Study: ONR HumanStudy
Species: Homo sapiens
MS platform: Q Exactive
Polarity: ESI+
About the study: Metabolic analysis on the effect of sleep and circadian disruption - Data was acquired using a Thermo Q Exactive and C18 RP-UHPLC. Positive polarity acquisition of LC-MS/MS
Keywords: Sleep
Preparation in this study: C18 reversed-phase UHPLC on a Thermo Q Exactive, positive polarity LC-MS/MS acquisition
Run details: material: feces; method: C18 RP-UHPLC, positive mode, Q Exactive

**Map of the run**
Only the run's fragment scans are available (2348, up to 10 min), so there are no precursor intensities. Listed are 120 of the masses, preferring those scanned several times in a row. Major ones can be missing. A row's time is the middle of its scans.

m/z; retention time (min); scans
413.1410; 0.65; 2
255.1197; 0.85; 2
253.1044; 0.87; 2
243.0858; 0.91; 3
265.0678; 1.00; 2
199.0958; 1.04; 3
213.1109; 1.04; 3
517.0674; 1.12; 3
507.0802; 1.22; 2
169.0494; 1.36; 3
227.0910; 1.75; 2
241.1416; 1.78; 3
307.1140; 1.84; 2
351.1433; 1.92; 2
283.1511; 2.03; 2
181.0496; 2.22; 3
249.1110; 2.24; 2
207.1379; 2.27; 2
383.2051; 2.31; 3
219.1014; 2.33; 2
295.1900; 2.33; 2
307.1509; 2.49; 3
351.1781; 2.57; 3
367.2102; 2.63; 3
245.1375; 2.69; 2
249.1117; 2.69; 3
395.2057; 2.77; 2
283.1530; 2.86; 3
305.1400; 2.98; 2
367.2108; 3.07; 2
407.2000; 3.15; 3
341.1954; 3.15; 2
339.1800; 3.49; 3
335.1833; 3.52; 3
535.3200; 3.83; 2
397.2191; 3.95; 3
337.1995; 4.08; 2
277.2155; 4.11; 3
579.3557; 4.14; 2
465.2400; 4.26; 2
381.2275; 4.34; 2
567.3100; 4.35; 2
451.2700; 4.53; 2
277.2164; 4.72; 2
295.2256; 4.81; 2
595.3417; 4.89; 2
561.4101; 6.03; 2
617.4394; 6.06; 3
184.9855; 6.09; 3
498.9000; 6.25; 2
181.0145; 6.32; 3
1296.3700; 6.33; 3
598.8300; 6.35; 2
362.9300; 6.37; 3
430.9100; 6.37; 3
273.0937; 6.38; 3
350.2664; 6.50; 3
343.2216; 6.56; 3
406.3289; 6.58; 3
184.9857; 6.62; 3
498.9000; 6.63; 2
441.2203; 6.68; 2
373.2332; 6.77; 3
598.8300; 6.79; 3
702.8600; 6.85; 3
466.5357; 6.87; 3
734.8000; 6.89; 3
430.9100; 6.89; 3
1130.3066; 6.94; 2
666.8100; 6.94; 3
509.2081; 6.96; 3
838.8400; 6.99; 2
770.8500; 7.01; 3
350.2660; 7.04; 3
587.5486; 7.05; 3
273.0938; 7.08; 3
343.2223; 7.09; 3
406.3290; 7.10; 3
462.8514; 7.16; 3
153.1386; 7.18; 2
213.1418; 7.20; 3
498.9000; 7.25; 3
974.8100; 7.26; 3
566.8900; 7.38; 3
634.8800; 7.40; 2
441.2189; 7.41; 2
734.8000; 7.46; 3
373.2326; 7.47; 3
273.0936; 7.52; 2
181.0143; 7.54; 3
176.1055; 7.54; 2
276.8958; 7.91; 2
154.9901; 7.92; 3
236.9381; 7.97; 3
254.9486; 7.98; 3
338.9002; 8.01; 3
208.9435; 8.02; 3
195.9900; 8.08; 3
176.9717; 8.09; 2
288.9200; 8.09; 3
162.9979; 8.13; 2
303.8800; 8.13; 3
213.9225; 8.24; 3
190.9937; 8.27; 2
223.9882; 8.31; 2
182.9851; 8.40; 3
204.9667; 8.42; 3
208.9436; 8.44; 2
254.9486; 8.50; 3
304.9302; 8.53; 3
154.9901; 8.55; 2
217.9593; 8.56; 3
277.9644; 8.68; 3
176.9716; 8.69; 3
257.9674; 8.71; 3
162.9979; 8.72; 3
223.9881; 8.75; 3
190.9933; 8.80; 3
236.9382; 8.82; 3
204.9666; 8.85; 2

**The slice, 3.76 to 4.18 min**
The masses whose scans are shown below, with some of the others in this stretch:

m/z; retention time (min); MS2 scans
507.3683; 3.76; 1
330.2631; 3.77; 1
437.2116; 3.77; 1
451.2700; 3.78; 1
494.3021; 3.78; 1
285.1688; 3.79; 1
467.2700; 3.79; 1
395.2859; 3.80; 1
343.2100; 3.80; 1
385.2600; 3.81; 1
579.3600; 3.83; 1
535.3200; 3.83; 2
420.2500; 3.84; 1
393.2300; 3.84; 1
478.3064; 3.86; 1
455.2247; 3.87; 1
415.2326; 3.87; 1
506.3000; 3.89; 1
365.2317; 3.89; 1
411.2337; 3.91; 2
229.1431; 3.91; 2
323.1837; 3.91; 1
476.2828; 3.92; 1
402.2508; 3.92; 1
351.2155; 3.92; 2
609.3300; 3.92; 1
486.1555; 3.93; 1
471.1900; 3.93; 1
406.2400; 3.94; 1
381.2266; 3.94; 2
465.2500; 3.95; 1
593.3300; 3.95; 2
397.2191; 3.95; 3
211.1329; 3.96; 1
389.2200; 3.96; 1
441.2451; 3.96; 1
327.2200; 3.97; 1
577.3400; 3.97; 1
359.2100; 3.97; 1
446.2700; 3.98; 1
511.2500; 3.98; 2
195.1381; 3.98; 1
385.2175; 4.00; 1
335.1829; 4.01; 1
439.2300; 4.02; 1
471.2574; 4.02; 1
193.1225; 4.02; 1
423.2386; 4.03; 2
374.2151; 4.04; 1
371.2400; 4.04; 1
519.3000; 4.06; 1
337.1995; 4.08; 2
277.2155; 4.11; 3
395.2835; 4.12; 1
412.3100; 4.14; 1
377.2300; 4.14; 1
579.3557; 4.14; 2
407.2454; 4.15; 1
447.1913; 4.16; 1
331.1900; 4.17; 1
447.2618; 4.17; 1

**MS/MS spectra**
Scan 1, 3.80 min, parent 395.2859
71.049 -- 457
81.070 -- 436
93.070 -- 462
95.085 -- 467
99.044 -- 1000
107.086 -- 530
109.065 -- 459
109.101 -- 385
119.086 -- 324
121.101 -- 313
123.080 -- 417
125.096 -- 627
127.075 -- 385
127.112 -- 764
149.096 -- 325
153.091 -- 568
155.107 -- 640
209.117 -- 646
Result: Low-mass fragments fit 119.086 C9H11+. No confident formula. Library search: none.

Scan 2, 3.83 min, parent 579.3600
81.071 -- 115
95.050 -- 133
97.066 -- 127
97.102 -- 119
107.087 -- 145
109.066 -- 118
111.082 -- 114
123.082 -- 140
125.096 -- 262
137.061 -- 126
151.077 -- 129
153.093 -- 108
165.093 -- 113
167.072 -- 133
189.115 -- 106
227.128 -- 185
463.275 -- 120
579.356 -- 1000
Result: Low-mass fragments fit 111.082 C7H11O+, 109.066 C7H9O+, 107.087 C8H11+, 97.102 C7H13+, 81.071 C6H9+. No confident formula. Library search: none.

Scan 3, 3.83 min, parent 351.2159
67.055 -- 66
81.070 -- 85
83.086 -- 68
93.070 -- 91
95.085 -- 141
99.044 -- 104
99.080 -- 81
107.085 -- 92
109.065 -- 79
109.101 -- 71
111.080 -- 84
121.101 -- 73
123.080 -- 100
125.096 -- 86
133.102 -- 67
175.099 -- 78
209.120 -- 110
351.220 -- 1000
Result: Likely formula C20H30O5 ([M+H]+, ion C20H31O5+). Estimated probability 0.77.
Peak formulas, by exact mass:
  m/z 351.220 precursor
  m/z 133.102 C10H13+
  m/z 111.080 C7H11O+
  m/z 109.101 C8H13+
  m/z 109.065 C7H9O+
  m/z 107.085 C8H11+
  m/z 99.080 C6H11O+
  m/z 99.044 C5H7O2+
  m/z 95.085 C7H11+
  m/z 93.070 C7H9+
  m/z 83.086 C6H11+
  m/z 81.070 C6H9+
  m/z 67.055 C5H7+

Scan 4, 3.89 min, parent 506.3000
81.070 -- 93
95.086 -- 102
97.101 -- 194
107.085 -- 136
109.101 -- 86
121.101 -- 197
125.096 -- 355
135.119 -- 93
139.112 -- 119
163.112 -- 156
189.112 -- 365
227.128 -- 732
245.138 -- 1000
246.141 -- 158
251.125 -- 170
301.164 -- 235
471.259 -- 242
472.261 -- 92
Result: Tentative composition C24H44NO10+. Estimated probability 0.56.
Peak formulas, by exact mass:
  m/z 471.259 C24H39O9+ (loss of H2O + NH3)
  m/z 301.164 C15H25O6+
  m/z 251.125 C14H19O4+
  m/z 245.138 C12H21O5+
  m/z 227.128 C12H19O4+
  m/z 189.112 C9H17O4+
  m/z 163.112 C11H15O+
  m/z 139.112 C9H15O+
  m/z 109.101 C8H13+
  m/z 107.085 C8H11+
  m/z 97.101 C7H13+
  m/z 95.086 C7H11+
  m/z 81.070 C6H9+

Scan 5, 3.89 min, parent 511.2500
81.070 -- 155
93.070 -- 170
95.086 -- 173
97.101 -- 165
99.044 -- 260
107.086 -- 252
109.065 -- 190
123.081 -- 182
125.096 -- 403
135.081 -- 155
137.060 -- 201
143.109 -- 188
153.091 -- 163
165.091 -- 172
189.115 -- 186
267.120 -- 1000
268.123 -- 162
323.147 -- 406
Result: Tentative composition C24H40NaO10+. Estimated probability 0.88.
Peak formulas, by exact mass:
  m/z 165.091 C10H13O2+
  m/z 153.091 C9H13O2+
  m/z 137.060 C8H9O2+
  m/z 109.065 C7H9O+
  m/z 107.086 C8H11+
  m/z 99.044 C5H7O2+
  m/z 97.101 C7H13+
  m/z 95.086 C7H11+
  m/z 93.070 C7H9+
  m/z 81.070 C6H9+

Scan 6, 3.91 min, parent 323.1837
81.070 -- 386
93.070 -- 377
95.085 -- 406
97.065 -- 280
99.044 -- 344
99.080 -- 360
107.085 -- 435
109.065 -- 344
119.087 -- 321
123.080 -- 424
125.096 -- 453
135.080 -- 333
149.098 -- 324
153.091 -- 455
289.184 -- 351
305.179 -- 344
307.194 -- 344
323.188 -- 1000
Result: Tentative composition C18H27O5+. This scan alone may not settle the call. Estimated probability 0.73.
Peak formulas, by exact mass:
  m/z 323.188 precursor
  m/z 153.091 C9H13O2+ (loss of C9H14O3)
  m/z 119.087 C9H11+
  m/z 109.065 C7H9O+
  m/z 107.085 C8H11+
  m/z 99.080 C6H11O+
  m/z 99.044 C5H7O2+
  m/z 97.065 C6H9O+
  m/z 95.085 C7H11+
  m/z 93.070 C7H9+
  m/z 81.070 C6H9+

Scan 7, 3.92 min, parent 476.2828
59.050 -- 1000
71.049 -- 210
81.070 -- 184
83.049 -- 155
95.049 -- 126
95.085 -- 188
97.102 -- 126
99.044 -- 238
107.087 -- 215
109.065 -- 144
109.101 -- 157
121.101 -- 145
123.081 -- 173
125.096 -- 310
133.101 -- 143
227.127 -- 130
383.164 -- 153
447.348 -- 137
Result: Likely formula C23H38O9 ([M+NH4]+, ion C23H42NO9+). Estimated probability 0.75.
Peak formulas, by exact mass:
  m/z 227.127 C12H19O4+
  m/z 133.101 C10H13+
  m/z 109.101 C8H13+
  m/z 109.065 C7H9O+
  m/z 107.087 C8H11+
  m/z 99.044 C5H7O2+
  m/z 97.102 C7H13+
  m/z 95.085 C7H11+
  m/z 95.049 C6H7O+
  m/z 83.049 C5H7O+
  m/z 81.070 C6H9+
  m/z 71.049 C4H7O+
  m/z 59.050 C3H7O+

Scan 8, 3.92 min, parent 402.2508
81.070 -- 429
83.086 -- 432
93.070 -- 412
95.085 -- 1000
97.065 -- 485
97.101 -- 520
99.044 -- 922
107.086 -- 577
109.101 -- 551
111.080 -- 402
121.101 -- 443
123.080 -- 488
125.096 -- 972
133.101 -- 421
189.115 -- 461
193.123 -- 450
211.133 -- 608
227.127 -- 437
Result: Tentative composition C20H36NO7+. Another ion of the same compound would help confirm this. Estimated probability 0.82.
Peak formulas, by exact mass:
  m/z 227.127 C12H19O4+ (loss of C8H17NO3)
  m/z 211.133 C12H19O3+ (loss of C8H17NO4)
  m/z 193.123 C12H17O2+
  m/z 133.101 C10H13+
  m/z 111.080 C7H11O+
  m/z 109.101 C8H13+
  m/z 107.086 C8H11+
  m/z 99.044 C5H7O2+
  m/z 97.101 C7H13+
  m/z 97.065 C6H9O+
  m/z 95.085 C7H11+
  m/z 93.070 C7H9+
  m/z 83.086 C6H11+
  m/z 81.070 C6H9+

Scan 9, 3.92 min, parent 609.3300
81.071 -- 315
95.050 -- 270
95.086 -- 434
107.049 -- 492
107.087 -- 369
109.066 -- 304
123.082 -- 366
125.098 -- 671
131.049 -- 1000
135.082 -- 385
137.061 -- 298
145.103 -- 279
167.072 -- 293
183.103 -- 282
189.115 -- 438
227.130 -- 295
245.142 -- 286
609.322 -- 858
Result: Tentative composition C32H49O11+. Another ion of the same compound would help confirm this. Estimated probability 0.81.
Peak formulas, by exact mass:
  m/z 609.322 precursor
  m/z 183.103 C10H15O3+
  m/z 137.061 C8H9O2+
  m/z 131.049 C9H7O+
  m/z 109.066 C7H9O+
  m/z 107.087 C8H11+
  m/z 107.049 C7H7O+
  m/z 95.086 C7H11+
  m/z 95.050 C6H7O+
  m/z 81.071 C6H9+

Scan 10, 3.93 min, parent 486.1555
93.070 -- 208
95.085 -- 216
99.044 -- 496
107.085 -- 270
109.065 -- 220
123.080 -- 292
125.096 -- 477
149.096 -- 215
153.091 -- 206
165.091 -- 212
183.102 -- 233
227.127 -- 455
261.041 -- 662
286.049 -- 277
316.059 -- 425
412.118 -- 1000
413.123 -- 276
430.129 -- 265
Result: Ranked ion formulas (unconfirmed): C28H24NO7+ 0.48. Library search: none.

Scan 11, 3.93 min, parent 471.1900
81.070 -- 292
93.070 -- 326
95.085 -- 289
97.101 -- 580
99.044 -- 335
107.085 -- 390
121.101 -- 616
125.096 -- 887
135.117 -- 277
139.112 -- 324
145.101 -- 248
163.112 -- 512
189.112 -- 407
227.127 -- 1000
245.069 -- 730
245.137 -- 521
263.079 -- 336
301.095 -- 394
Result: Low-mass fragments fit 97.101 C7H13+. No confident formula. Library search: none.

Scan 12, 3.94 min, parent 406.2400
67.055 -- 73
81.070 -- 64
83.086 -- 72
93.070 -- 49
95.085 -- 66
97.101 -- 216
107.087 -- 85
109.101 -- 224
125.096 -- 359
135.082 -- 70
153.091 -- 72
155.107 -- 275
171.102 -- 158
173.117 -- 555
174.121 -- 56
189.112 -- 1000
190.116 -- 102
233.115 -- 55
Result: Tentative composition C19H36NO8+. This scan alone may not settle the call. Estimated probability 0.51.
Peak formulas, by exact mass:
  m/z 189.112 C9H17O4+
  m/z 173.117 C9H17O3+
  m/z 171.102 C9H15O3+
  m/z 155.107 C9H15O2+
  m/z 153.091 C9H13O2+
  m/z 109.101 C8H13+
  m/z 107.087 C8H11+
  m/z 97.101 C7H13+
  m/z 95.085 C7H11+
  m/z 93.070 C7H9+
  m/z 83.086 C6H11+
  m/z 81.070 C6H9+
  m/z 67.055 C5H7+

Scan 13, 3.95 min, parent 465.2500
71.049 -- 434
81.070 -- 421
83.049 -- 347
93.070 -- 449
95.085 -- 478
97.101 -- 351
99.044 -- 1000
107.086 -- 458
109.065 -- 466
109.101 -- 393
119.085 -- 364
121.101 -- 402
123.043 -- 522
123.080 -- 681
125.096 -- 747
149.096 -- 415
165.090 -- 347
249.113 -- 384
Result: Tentative composition C23H38NaO8+. Another ion of the same compound would help confirm this. Estimated probability 0.68.
Peak formulas, by exact mass:
  m/z 249.113 C14H17O4+
  m/z 165.090 C10H13O2+
  m/z 149.096 C10H13O+
  m/z 119.085 C9H11+
  m/z 109.101 C8H13+
  m/z 109.065 C7H9O+
  m/z 107.086 C8H11+
  m/z 99.044 C5H7O2+
  m/z 97.101 C7H13+
  m/z 95.085 C7H11+
  m/z 93.070 C7H9+
  m/z 83.049 C5H7O+
  m/z 81.070 C6H9+
  m/z 71.049 C4H7O+

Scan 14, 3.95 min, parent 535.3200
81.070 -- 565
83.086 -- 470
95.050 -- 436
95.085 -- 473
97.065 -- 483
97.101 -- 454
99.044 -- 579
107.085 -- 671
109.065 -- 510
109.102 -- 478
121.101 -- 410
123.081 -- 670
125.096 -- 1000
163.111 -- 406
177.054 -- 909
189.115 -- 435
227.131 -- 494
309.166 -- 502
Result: Tentative composition C25H47N2O10+. Another ion of the same compound would help confirm this. Estimated probability 0.55.
Peak formulas, by exact mass:
  m/z 309.166 C12H25N2O7+
  m/z 177.054 C10H9O3+
  m/z 163.111 C11H15O+
  m/z 109.102 C8H13+
  m/z 109.065 C7H9O+
  m/z 107.085 C8H11+
  m/z 99.044 C5H7O2+
  m/z 97.101 C7H13+
  m/z 97.065 C6H9O+
  m/z 95.085 C7H11+
  m/z 95.050 C6H7O+
  m/z 83.086 C6H11+
  m/z 81.070 C6H9+

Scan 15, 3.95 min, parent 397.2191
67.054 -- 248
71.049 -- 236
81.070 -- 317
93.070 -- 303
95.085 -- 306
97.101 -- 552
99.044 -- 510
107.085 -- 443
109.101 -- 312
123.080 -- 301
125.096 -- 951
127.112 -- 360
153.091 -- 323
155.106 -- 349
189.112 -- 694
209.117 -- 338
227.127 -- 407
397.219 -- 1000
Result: Tentative composition C19H34NaO7+. The call may need more than this one scan. Estimated probability 0.66.
Peak formulas, by exact mass:
  m/z 397.219 precursor
  m/z 209.117 C12H17O3+
  m/z 189.112 C9H17O4+
  m/z 155.106 C9H15O2+
  m/z 153.091 C9H13O2+
  m/z 127.112 C8H15O+
  m/z 109.101 C8H13+
  m/z 107.085 C8H11+
  m/z 99.044 C5H7O2+
  m/z 97.101 C7H13+
  m/z 95.085 C7H11+
  m/z 93.070 C7H9+
  m/z 81.070 C6H9+
  m/z 71.049 C4H7O+
  m/z 67.054 C5H7+

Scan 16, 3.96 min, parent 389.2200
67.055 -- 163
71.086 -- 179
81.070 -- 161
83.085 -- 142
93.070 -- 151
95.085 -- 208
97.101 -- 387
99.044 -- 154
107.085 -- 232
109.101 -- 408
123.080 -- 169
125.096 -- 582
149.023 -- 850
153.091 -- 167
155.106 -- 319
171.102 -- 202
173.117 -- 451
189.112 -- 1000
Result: Low-mass fragments fit 97.101 C7H13+, 83.085 C6H11+, 71.086 C5H11+, 67.055 C5H7+. No confident formula. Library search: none.

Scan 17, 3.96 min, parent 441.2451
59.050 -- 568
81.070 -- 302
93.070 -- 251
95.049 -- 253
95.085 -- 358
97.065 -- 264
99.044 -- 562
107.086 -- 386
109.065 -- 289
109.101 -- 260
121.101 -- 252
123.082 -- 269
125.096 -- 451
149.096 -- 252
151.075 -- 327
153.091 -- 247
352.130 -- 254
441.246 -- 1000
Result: Elutes with scan 7, and together they fit one molecule, C23H38O9, as [M+NH4]+ there and [M+H-H2O]+ here. That would make the ion C23H37O8+.
Peak formulas, by exact mass:
  m/z 441.246 precursor
  m/z 153.091 C9H13O2+
  m/z 151.075 C9H11O2+
  m/z 149.096 C10H13O+
  m/z 109.101 C8H13+
  m/z 109.065 C7H9O+
  m/z 107.086 C8H11+
  m/z 99.044 C5H7O2+
  m/z 97.065 C6H9O+
  m/z 95.085 C7H11+
  m/z 95.049 C6H7O+
  m/z 93.070 C7H9+
  m/z 81.070 C6H9+
  m/z 59.050 C3H7O+

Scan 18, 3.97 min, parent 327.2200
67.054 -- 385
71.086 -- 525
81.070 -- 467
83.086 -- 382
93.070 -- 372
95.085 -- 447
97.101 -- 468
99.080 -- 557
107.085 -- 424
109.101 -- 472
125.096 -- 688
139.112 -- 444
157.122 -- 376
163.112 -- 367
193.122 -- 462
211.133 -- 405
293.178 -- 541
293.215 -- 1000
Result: Tentative composition C18H31O5+. This scan alone may not settle the call. Estimated probability 0.82.
Peak formulas, by exact mass:
  m/z 211.133 C12H19O3+ (loss of C6H12O2)
  m/z 193.122 C12H17O2+ (loss of C6H14O3)
  m/z 163.112 C11H15O+ (loss of C7H16O4)
  m/z 157.122 C9H17O2+ (loss of C9H14O3)
  m/z 139.112 C9H15O+ (loss of C9H16O4)
  m/z 109.101 C8H13+
  m/z 107.085 C8H11+
  m/z 99.080 C6H11O+
  m/z 97.101 C7H13+
  m/z 95.085 C7H11+
  m/z 93.070 C7H9+
  m/z 83.086 C6H11+
  m/z 81.070 C6H9+
  m/z 71.086 C5H11+
  m/z 67.054 C5H7+

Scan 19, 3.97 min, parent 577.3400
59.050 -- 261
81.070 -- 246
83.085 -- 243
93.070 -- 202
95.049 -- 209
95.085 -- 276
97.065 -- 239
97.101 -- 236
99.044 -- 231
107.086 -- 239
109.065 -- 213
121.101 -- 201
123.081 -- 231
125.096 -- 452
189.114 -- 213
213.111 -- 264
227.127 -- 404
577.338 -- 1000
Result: Low-mass fragments fit 107.086 C8H11+, 97.101 C7H13+, 83.085 C6H11+, 59.050 C3H7O+. No confident formula. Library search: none.

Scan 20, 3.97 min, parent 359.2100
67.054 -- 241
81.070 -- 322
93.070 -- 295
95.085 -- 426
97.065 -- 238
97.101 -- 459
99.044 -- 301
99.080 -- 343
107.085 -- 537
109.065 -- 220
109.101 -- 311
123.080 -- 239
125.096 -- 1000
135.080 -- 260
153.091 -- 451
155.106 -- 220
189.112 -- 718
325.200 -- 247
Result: Tentative composition C18H31O7+. Another ion of the same compound would help confirm this. Estimated probability 0.89.
Peak formulas, by exact mass:
  m/z 189.112 C9H17O4+ (loss of C9H14O3)
  m/z 155.106 C9H15O2+
  m/z 153.091 C9H13O2+
  m/z 109.101 C8H13+
  m/z 109.065 C7H9O+
  m/z 107.085 C8H11+
  m/z 99.080 C6H11O+
  m/z 99.044 C5H7O2+
  m/z 97.101 C7H13+
  m/z 97.065 C6H9O+
  m/z 95.085 C7H11+
  m/z 93.070 C7H9+
  m/z 81.070 C6H9+
  m/z 67.054 C5H7+

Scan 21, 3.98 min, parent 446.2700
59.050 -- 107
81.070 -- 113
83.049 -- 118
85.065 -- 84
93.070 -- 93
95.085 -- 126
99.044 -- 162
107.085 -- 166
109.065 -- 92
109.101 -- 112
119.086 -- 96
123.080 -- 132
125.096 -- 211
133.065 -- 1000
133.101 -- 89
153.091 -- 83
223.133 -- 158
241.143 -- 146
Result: Low-mass fragments fit 59.050 C3H7O+. Ranked ion formulas (unconfirmed): C22H40NO8+ 0.10. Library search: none.

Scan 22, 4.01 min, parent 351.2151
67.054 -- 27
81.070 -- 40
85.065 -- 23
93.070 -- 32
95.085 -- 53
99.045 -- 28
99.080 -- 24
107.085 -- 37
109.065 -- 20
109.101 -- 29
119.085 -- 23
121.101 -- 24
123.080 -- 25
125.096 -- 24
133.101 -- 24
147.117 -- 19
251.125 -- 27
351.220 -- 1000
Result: Level 4: C20H31O5+.
Peak formulas, by exact mass:
  m/z 351.220 precursor
  m/z 147.117 C11H15+
  m/z 133.101 C10H13+
  m/z 119.085 C9H11+
  m/z 109.101 C8H13+
  m/z 109.065 C7H9O+
  m/z 107.085 C8H11+
  m/z 99.080 C6H11O+
  m/z 99.045 C5H7O2+
  m/z 95.085 C7H11+
  m/z 93.070 C7H9+
  m/z 85.065 C5H9O+
  m/z 81.070 C6H9+
  m/z 67.054 C5H7+

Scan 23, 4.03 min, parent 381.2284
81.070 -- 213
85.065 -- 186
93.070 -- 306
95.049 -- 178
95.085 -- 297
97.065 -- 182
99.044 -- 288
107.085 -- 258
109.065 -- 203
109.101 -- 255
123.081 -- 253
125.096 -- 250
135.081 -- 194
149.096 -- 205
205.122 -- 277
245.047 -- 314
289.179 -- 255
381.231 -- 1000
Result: Tentative composition C21H33O6+. Estimated probability 0.64.
Peak formulas, by exact mass:
  m/z 381.231 precursor
  m/z 289.179 C18H25O3+ (loss of C3H8O3)
  m/z 205.122 C13H17O2+ (loss of C8H16O4)
  m/z 149.096 C10H13O+
  m/z 109.101 C8H13+
  m/z 109.065 C7H9O+
  m/z 107.085 C8H11+
  m/z 99.044 C5H7O2+
  m/z 97.065 C6H9O+
  m/z 95.085 C7H11+
  m/z 95.049 C6H7O+
  m/z 93.070 C7H9+
  m/z 85.065 C5H9O+
  m/z 81.070 C6H9+

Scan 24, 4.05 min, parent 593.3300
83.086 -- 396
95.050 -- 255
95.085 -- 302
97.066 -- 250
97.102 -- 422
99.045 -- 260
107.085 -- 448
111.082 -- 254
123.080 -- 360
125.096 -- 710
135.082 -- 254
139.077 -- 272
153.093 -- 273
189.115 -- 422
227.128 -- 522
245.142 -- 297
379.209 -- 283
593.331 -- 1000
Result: Likely formula C33H44N4O6 ([M+H]+, ion C33H45N4O6+). This scan alone may not settle the call. Estimated probability 0.80.
Peak formulas, by exact mass:
  m/z 593.331 precursor
  m/z 111.082 C7H11O+
  m/z 107.085 C8H11+
  m/z 99.045 C5H7O2+
  m/z 97.102 C7H13+
  m/z 97.066 C6H9O+
  m/z 95.085 C7H11+
  m/z 95.050 C6H7O+
  m/z 83.086 C6H11+
Candidates for C33H44N4O6 [M+H]+, with the chance of each:
  Urobilinogen, CCC1=C(C)C(Cc2[nH]c(Cc3[nH]c(CC4NC(=O)C(C)=C4CC)c(C)c3CCC(=O)O)c(CCC(=O)O)c2C)NC1=O (0.34)
  something else (0.66)

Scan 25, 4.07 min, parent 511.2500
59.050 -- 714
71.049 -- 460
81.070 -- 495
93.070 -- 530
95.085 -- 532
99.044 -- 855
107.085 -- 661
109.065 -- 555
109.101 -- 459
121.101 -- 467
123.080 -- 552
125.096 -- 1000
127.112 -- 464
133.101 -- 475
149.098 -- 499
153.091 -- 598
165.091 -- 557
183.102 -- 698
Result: Likely formula C24H40O10 ([M+Na]+, ion C24H40NaO10+). Another ion of the same compound would help confirm this. Estimated probability 0.71.
Peak formulas, by exact mass:
  m/z 183.102 C10H15O3+
  m/z 165.091 C10H13O2+
  m/z 153.091 C9H13O2+
  m/z 133.101 C10H13+
  m/z 127.112 C8H15O+
  m/z 109.101 C8H13+
  m/z 109.065 C7H9O+
  m/z 107.085 C8H11+
  m/z 99.044 C5H7O2+
  m/z 95.085 C7H11+
  m/z 93.070 C7H9+
  m/z 81.070 C6H9+
  m/z 71.049 C4H7O+
  m/z 59.050 C3H7O+

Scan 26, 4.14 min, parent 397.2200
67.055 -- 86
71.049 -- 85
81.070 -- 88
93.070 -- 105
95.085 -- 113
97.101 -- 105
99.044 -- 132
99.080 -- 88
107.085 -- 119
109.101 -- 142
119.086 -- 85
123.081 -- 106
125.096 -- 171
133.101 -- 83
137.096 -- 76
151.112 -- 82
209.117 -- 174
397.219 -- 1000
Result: Tentative composition C19H34NaO7+. The call may need more than this one scan. Estimated probability 0.70.
Peak formulas, by exact mass:
  m/z 397.219 precursor
  m/z 151.112 C10H15O+
  m/z 137.096 C9H13O+
  m/z 133.101 C10H13+
  m/z 119.086 C9H11+
  m/z 109.101 C8H13+
  m/z 107.085 C8H11+
  m/z 99.080 C6H11O+
  m/z 99.044 C5H7O2+
  m/z 97.101 C7H13+
  m/z 95.085 C7H11+
  m/z 93.070 C7H9+
  m/z 81.070 C6H9+
  m/z 71.049 C4H7O+
  m/z 67.055 C5H7+

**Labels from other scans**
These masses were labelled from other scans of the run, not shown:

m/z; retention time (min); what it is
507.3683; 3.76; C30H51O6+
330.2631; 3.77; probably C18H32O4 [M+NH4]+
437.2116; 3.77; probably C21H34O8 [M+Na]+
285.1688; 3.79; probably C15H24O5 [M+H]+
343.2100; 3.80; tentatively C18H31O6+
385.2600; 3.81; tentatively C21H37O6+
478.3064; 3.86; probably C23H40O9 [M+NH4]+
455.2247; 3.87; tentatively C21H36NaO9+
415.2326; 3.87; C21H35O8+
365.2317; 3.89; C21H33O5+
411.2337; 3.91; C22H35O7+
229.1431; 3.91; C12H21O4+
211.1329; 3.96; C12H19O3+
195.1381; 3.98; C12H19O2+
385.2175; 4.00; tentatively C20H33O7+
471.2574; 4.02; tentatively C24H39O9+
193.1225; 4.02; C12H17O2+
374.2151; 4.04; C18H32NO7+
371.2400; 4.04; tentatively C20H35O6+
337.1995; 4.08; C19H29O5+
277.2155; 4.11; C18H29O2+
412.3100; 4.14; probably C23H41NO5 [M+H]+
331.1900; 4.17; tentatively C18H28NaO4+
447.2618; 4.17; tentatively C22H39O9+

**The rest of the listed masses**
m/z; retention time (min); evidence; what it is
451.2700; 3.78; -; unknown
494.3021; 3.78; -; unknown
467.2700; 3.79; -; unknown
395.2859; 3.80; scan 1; unknown
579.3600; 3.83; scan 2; unknown
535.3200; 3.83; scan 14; tentatively C25H47N2O10+
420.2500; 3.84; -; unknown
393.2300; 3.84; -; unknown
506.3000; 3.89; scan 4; tentatively C24H44NO10+
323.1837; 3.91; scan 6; tentatively C18H27O5+
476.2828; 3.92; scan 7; probably C23H38O9 [M+NH4]+
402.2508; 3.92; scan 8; tentatively C20H36NO7+
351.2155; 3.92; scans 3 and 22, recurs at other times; probably C20H30O5 [M+H]+ (perhaps background, or a peak's tail)
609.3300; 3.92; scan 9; tentatively C32H49O11+
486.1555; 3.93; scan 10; unknown
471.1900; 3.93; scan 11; unknown
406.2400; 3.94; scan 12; tentatively C19H36NO8+
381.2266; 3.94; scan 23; tentatively C21H33O6+
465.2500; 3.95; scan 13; tentatively C23H38NaO8+
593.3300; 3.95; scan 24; probably C33H44N4O6 [M+H]+
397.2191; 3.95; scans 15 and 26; tentatively C19H34NaO7+
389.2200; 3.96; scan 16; unknown
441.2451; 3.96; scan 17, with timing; probably [M+H-H2O]+ of the molecule that gives 476.2828 (C23H38O9)
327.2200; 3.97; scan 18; tentatively C18H31O5+
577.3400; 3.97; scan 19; unknown
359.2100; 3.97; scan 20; tentatively C18H31O7+
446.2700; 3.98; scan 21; unknown
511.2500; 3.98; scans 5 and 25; probably C24H40O10 [M+Na]+
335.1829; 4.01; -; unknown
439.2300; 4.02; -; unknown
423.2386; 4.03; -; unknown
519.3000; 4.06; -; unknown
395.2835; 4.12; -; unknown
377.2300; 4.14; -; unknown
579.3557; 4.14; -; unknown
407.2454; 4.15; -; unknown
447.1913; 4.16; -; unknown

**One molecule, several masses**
- At 3.92 min, 2 masses probably come from one molecule, C23H38O9: 476.2828 [M+NH4]+ and 441.2451 [M+H-H2O]+.